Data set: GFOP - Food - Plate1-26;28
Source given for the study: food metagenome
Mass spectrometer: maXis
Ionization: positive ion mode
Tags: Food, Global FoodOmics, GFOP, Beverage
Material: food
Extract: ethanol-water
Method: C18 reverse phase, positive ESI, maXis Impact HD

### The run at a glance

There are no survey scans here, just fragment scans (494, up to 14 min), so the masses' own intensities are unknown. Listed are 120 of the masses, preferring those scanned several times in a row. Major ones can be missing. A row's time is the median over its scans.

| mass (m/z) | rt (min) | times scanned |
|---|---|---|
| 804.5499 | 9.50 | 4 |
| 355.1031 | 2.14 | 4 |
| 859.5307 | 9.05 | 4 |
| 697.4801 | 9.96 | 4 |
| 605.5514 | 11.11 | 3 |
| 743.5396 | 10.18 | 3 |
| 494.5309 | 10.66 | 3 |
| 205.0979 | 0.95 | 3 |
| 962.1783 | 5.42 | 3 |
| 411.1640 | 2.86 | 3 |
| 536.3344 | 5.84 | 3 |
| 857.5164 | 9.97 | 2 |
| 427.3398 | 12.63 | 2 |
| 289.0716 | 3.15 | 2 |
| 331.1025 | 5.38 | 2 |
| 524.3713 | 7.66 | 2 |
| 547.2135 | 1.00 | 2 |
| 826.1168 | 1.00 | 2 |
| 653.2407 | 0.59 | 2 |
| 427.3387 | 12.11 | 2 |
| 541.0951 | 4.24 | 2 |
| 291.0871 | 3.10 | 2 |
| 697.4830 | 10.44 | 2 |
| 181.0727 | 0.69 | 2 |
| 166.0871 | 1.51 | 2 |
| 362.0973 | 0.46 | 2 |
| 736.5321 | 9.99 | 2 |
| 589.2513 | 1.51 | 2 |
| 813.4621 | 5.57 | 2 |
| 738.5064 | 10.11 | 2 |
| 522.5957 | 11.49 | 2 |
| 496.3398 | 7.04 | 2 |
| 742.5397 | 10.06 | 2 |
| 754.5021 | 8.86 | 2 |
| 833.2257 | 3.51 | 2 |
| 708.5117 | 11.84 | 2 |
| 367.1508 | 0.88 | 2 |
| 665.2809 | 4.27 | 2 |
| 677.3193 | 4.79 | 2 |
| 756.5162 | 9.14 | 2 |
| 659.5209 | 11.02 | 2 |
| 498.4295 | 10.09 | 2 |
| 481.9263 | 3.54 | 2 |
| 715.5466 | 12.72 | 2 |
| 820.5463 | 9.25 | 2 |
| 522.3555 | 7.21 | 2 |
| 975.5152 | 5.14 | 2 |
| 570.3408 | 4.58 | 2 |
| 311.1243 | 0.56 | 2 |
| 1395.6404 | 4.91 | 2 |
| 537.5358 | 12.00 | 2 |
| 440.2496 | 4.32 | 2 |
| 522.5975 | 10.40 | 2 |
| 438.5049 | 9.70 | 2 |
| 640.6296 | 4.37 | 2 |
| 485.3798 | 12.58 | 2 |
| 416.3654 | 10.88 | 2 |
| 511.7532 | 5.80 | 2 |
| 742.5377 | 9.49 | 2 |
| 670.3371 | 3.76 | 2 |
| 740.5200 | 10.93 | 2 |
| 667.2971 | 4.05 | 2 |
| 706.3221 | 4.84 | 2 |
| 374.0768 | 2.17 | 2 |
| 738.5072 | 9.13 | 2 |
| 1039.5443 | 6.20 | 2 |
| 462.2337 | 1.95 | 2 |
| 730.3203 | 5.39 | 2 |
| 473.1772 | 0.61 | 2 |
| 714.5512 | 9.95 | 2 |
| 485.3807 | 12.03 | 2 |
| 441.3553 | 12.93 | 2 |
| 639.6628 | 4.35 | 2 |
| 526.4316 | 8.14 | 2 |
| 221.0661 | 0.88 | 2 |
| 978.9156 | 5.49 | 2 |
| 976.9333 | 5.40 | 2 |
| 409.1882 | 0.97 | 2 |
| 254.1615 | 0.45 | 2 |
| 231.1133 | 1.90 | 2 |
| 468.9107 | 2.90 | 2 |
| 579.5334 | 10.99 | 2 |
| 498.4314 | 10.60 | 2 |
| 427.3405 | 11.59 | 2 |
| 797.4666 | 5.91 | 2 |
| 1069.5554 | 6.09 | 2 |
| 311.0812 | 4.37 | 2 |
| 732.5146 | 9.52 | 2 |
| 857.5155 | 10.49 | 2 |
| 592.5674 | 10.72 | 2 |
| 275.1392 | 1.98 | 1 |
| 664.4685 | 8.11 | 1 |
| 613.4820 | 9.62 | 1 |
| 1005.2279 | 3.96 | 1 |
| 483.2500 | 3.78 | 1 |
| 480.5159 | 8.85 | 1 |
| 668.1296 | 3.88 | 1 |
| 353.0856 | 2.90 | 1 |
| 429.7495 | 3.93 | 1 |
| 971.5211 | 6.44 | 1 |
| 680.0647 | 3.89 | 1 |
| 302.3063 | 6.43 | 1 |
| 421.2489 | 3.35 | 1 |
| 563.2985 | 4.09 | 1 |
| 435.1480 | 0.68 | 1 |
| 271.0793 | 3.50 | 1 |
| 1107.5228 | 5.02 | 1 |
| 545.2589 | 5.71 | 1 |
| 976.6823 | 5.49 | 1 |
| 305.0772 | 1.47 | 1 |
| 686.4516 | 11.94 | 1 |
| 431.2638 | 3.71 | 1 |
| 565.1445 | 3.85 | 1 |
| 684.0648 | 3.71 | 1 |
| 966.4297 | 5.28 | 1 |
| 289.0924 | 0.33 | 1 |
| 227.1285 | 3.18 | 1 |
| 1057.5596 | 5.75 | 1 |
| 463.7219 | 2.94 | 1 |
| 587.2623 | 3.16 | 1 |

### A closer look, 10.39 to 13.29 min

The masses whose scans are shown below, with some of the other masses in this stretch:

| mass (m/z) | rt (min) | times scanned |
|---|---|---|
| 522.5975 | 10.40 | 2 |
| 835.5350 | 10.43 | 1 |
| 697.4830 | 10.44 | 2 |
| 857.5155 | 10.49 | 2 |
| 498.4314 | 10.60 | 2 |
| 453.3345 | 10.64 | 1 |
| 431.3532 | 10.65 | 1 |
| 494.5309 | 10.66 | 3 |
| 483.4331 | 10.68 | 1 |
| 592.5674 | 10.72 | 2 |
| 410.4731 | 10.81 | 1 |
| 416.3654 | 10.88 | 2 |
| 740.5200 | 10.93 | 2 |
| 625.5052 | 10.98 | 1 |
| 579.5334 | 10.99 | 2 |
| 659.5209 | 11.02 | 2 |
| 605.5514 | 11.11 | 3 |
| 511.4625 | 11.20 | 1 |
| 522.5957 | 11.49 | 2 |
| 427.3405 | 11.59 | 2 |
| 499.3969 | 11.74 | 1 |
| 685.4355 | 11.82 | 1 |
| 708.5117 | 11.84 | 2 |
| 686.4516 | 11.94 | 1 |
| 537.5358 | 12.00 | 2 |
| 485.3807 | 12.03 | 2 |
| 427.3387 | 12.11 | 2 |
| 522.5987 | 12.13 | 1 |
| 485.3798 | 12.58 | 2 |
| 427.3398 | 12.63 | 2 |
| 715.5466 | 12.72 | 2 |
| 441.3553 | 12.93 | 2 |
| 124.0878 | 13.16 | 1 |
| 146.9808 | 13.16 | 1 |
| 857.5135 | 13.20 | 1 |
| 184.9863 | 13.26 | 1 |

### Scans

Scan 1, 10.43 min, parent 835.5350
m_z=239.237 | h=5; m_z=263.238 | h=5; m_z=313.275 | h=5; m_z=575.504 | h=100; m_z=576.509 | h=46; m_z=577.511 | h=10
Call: Tentatively the lipid PI 34:2 (C43H79O13P, [M+H]+). Estimated probability 0.64.
Assigned peaks: 239.237 C16H31O+; 263.238 C18H31O+; 313.275 C19H37O3+; 575.504 C37H67O4+

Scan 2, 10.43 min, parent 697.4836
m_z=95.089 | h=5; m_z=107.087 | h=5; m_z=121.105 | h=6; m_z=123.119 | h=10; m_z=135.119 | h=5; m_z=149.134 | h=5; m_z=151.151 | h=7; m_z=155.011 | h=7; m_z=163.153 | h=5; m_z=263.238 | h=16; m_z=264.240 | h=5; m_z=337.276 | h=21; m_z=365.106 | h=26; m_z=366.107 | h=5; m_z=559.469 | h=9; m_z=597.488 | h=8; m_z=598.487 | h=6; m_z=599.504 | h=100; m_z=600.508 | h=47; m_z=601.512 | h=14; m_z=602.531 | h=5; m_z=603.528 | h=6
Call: Tentatively the lipid PA 36:4 (C39H69O8P, [M+H]+). A better scan would help confirm this. Estimated probability 0.56.
Assigned peaks: 155.011 C3H8O5P+; 263.238 C18H31O+; 337.276 C21H37O3+; 597.488 C39H65O4+; 599.504 C39H67O4+ (loss of H3PO4)

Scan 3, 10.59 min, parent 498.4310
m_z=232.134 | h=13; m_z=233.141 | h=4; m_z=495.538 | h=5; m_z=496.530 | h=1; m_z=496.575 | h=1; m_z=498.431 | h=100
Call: Ion formula probably C33H56NO2+. Estimated probability 0.70. Class: Prenol lipids.
Assigned peaks: 232.134 C14H18NO2+; 233.141 C14H19NO2+•; 498.431 precursor

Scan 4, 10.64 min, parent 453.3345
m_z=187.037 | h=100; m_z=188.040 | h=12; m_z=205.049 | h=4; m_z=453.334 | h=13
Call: Ion formula probably C28H46NaO3+. Estimated probability 0.58.
Assigned peaks: 187.037 C9H8NaO3+; 453.334 precursor
Structure candidates for C28H46O3 [M+Na]+, most likely first: Cc1c(O)cc2c(c1C=O)OC(C)(CCCC(C)CCCC(C)CCCC(C)C)CC2 (0.11); Cc1cc(O)c(C=O)c2c1OC(C)(CCCC(C)CCCC(C)CCCC(C)C)CC2 (0.10); CC(=O)c1c(O)ccc2c1OC(C)(CCCC(C)CCCC(C)CCCC(C)C)CC2 (0.06); CC(=O)c1cc2c(cc1O)OC(C)(CCCC(C)CCCC(C)CCCC(C)C)CC2 (0.04); something else (0.69)

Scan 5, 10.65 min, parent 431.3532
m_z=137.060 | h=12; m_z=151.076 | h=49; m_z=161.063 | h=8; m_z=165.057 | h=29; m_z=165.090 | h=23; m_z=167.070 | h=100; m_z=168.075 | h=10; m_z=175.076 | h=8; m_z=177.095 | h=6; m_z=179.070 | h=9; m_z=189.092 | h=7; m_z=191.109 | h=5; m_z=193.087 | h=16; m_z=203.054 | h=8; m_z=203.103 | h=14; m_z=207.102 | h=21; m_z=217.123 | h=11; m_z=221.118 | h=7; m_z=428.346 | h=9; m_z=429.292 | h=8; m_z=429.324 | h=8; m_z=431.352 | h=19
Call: Ion formula probably C28H47O3+. Estimated probability 0.72.
Assigned peaks: 137.060 C8H9O2+; 151.076 C9H11O2+; 167.070 C9H11O3+; 175.076 C11H11O2+; 179.070 C10H11O3+; 189.092 C12H13O2+; 193.087 C11H13O3+; 207.102 C12H15O3+; 217.123 C14H17O2+; 221.118 C13H17O3+; 431.352 precursor
Structure candidates for C28H46O3 [M+H]+, most likely first: CC1=C(C)C2=C(CCC(C)(CCCC(C)CCCC(C)CCCC(C)C)O2)C(=O)C1=O (0.11); CC(=CCC1=C(O)C(C)=C(C)C(=O)C1=O)CCCC(C)CCCC(C)CCCC(C)C (0.06); Cc1c(O)cc2c(c1C)OC(C)(CCCC(C)CCCC(C)CCCC(C)C)CC2=O (0.05); Cc1c(O)cc2c(c1C=O)OC(C)(CCCC(C)CCCC(C)CCCC(C)C)CC2 (0.03); something else (0.75)

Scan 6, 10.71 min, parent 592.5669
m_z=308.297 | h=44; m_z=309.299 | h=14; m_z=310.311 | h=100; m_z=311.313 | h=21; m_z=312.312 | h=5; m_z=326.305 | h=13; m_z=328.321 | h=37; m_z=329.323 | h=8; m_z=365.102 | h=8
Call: [M+H]+ of C38H73NO3; a weak lead is 2-(octadecanoylamino)ethyl (Z)-octadec-9-enoate, CCCCCCCCC=CCCCCCCCC(=O)OCCNC(=O)CCCCCCCCCCCCCCCCC or something close to it. Estimated probability 0.55. Class: Fatty Acyls.
Assigned peaks: 308.297 C20H38NO+; 310.311 C20H40NO+; 326.305 C20H40NO2+; 328.321 C20H42NO2+

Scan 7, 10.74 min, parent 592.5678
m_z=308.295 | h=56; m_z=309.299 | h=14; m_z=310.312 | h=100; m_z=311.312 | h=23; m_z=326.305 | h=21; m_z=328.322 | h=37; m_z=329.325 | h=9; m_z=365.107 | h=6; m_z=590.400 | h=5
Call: [M+H]+ of C38H73NO3; a weak lead is 2-(octadecanoylamino)ethyl (Z)-octadec-9-enoate, CCCCCCCCC=CCCCCCCCC(=O)OCCNC(=O)CCCCCCCCCCCCCCCCC or something close to it. Estimated probability 0.56. Class: Fatty Acyls.
Assigned peaks: 308.295 C20H38NO+; 310.312 C20H40NO+; 326.305 C20H40NO2+; 328.322 C20H42NO2+

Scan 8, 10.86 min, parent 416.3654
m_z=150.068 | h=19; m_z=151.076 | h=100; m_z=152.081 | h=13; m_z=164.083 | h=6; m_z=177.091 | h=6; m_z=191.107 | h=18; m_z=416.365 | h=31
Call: Ranked ion formulas (unconfirmed): C24H51NO2P+ 0.12. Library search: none.

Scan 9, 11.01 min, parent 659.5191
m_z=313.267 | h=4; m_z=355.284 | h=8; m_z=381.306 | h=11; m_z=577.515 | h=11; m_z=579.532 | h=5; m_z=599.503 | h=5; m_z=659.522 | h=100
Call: Ion formula probably C39H72NaO6+. A better scan would help confirm this.

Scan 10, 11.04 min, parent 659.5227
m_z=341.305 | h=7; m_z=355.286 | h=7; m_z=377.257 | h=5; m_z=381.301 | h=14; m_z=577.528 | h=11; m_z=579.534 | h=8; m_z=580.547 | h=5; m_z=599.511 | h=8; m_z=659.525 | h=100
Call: Ion formula probably C39H72NaO6+.
Assigned peaks: 341.305 C21H41O3+; 355.286 C21H39O4+; 659.525 precursor

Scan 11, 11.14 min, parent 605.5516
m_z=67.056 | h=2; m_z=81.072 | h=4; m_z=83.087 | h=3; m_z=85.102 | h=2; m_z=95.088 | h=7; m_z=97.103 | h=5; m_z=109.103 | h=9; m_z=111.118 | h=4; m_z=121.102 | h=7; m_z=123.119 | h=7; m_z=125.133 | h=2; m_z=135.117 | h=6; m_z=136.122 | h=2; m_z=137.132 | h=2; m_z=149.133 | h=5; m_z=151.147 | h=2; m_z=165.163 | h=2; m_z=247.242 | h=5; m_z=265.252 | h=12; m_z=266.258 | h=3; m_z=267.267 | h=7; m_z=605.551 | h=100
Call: Ion C39H73O4+, likely [M+H-H2O]+ of C39H74O5; structure open. Estimated probability 0.91. Class: Glycerolipids. A better scan would help confirm this.
Assigned peaks: 85.102 C6H13+; 109.103 C8H13+; 121.102 C9H13+; 125.133 C9H17+; 135.117 C10H15+; 137.132 C10H17+; 149.133 C11H17+; 247.242 C18H31+; 265.252 C18H33O+; 605.551 precursor

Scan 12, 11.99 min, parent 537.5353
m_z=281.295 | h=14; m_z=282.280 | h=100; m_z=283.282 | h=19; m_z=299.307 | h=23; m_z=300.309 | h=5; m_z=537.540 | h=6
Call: [M+H]+ of C34H68N2O2; a weak lead is N-[2-(hexadecanoylamino)ethyl]hexadecanamide, CCCCCCCCCCCCCCCC(=O)NCCNC(=O)CCCCCCCCCCCCCCC or something close to it. Estimated probability 0.68. Class: Fatty Acyls.
Assigned peaks: 281.295 C18H37N2+; 282.280 C18H36NO+; 299.307 C18H39N2O+; 537.540 precursor

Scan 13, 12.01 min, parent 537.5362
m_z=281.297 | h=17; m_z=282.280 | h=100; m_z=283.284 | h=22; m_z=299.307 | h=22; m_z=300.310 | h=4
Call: [M+H]+ of C34H68N2O2; a weak lead is N-[2-(hexadecanoylamino)ethyl]hexadecanamide, CCCCCCCCCCCCCCCC(=O)NCCNC(=O)CCCCCCCCCCCCCCC or something close to it. Estimated probability 0.68.
Assigned peaks: 281.297 C18H37N2+; 282.280 C18H36NO+; 299.307 C18H39N2O+

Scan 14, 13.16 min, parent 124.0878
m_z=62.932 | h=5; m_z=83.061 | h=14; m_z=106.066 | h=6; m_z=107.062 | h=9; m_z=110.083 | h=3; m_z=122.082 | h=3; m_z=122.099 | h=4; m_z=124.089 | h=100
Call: Composition C6H10N3+; not identified further.

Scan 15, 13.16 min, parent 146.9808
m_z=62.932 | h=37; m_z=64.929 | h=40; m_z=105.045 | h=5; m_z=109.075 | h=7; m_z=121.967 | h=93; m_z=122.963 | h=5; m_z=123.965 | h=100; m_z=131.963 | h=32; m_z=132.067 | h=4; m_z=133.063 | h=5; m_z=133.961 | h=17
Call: Likely inorganic or metal-containing ion. Estimated probability 0.80.

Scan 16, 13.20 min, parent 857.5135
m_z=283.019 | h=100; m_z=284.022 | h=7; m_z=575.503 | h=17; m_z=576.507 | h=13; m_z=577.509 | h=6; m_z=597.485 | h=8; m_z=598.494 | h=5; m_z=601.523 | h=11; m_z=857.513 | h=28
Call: Ion C43H79NaO13P+, likely [M+Na]+ of C43H79O13P; structure open. Estimated probability 0.84. Class: Glycerophospholipids. A better scan would help confirm this.
Assigned peaks: 283.019 C6H13NaO9P+; 601.523 C39H69O4+; 857.513 precursor

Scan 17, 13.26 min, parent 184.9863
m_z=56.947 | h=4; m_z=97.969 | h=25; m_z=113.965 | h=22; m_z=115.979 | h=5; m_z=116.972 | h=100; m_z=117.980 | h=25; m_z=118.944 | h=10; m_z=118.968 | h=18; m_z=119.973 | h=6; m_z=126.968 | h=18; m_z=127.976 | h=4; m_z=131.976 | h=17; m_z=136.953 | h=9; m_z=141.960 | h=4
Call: Likely inorganic or metal-containing ion. Estimated probability 0.80.

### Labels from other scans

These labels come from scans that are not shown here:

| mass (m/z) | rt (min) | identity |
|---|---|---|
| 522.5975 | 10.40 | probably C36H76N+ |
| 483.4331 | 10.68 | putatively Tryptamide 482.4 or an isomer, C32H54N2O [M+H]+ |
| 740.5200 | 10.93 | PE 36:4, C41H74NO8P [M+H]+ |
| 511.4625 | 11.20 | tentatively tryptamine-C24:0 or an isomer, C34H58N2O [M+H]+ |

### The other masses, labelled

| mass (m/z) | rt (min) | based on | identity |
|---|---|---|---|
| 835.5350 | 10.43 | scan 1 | tentatively PI 34:2, C43H79O13P [M+H]+ |
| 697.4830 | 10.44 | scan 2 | tentatively PA 36:4, C39H69O8P [M+H]+ |
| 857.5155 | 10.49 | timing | probably [M+Na]+ of the molecule that gives 835.5350 (tentatively PI 34:2) |
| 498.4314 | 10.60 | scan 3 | tentatively C33H56NO2+ |
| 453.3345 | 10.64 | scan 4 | tentatively C28H46NaO3+ |
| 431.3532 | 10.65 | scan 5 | tentatively C28H47O3+ |
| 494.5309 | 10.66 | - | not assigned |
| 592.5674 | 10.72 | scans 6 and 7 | tentatively 2-(octadecanoylamino)ethyl (Z)-octadec-9-enoate or an isomer, C38H73NO3 [M+H]+ |
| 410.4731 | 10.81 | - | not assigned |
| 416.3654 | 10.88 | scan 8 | not assigned |
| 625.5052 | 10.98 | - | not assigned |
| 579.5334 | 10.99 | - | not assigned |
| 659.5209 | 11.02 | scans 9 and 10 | tentatively C39H72NaO6+ |
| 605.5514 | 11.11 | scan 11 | probably C39H74O5 [M+H-H2O]+ |
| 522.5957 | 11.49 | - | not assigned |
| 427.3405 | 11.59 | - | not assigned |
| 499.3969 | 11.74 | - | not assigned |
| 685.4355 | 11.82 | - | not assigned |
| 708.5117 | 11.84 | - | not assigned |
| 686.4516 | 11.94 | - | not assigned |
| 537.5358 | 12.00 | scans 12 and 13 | tentatively N-[2-(hexadecanoylamino)ethyl]hexadecanamide or an isomer, C34H68N2O2 [M+H]+, usually a lab contaminant |
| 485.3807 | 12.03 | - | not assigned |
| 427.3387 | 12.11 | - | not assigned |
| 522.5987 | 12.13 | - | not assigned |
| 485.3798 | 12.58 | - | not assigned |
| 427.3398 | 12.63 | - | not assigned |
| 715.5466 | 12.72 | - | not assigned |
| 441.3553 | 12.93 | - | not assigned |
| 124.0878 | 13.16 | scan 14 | probably C6H10N3+ |
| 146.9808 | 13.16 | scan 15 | probably an inorganic or metal-containing ion |
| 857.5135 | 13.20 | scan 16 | probably C43H79O13P [M+Na]+ |
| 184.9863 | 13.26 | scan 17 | probably an inorganic or metal-containing ion |

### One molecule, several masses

- At 10.43 min, 2 masses probably come from one molecule, tentatively PI 34:2 (C43H79O13P): 835.5350 [M+H]+ and 857.5155 [M+Na]+.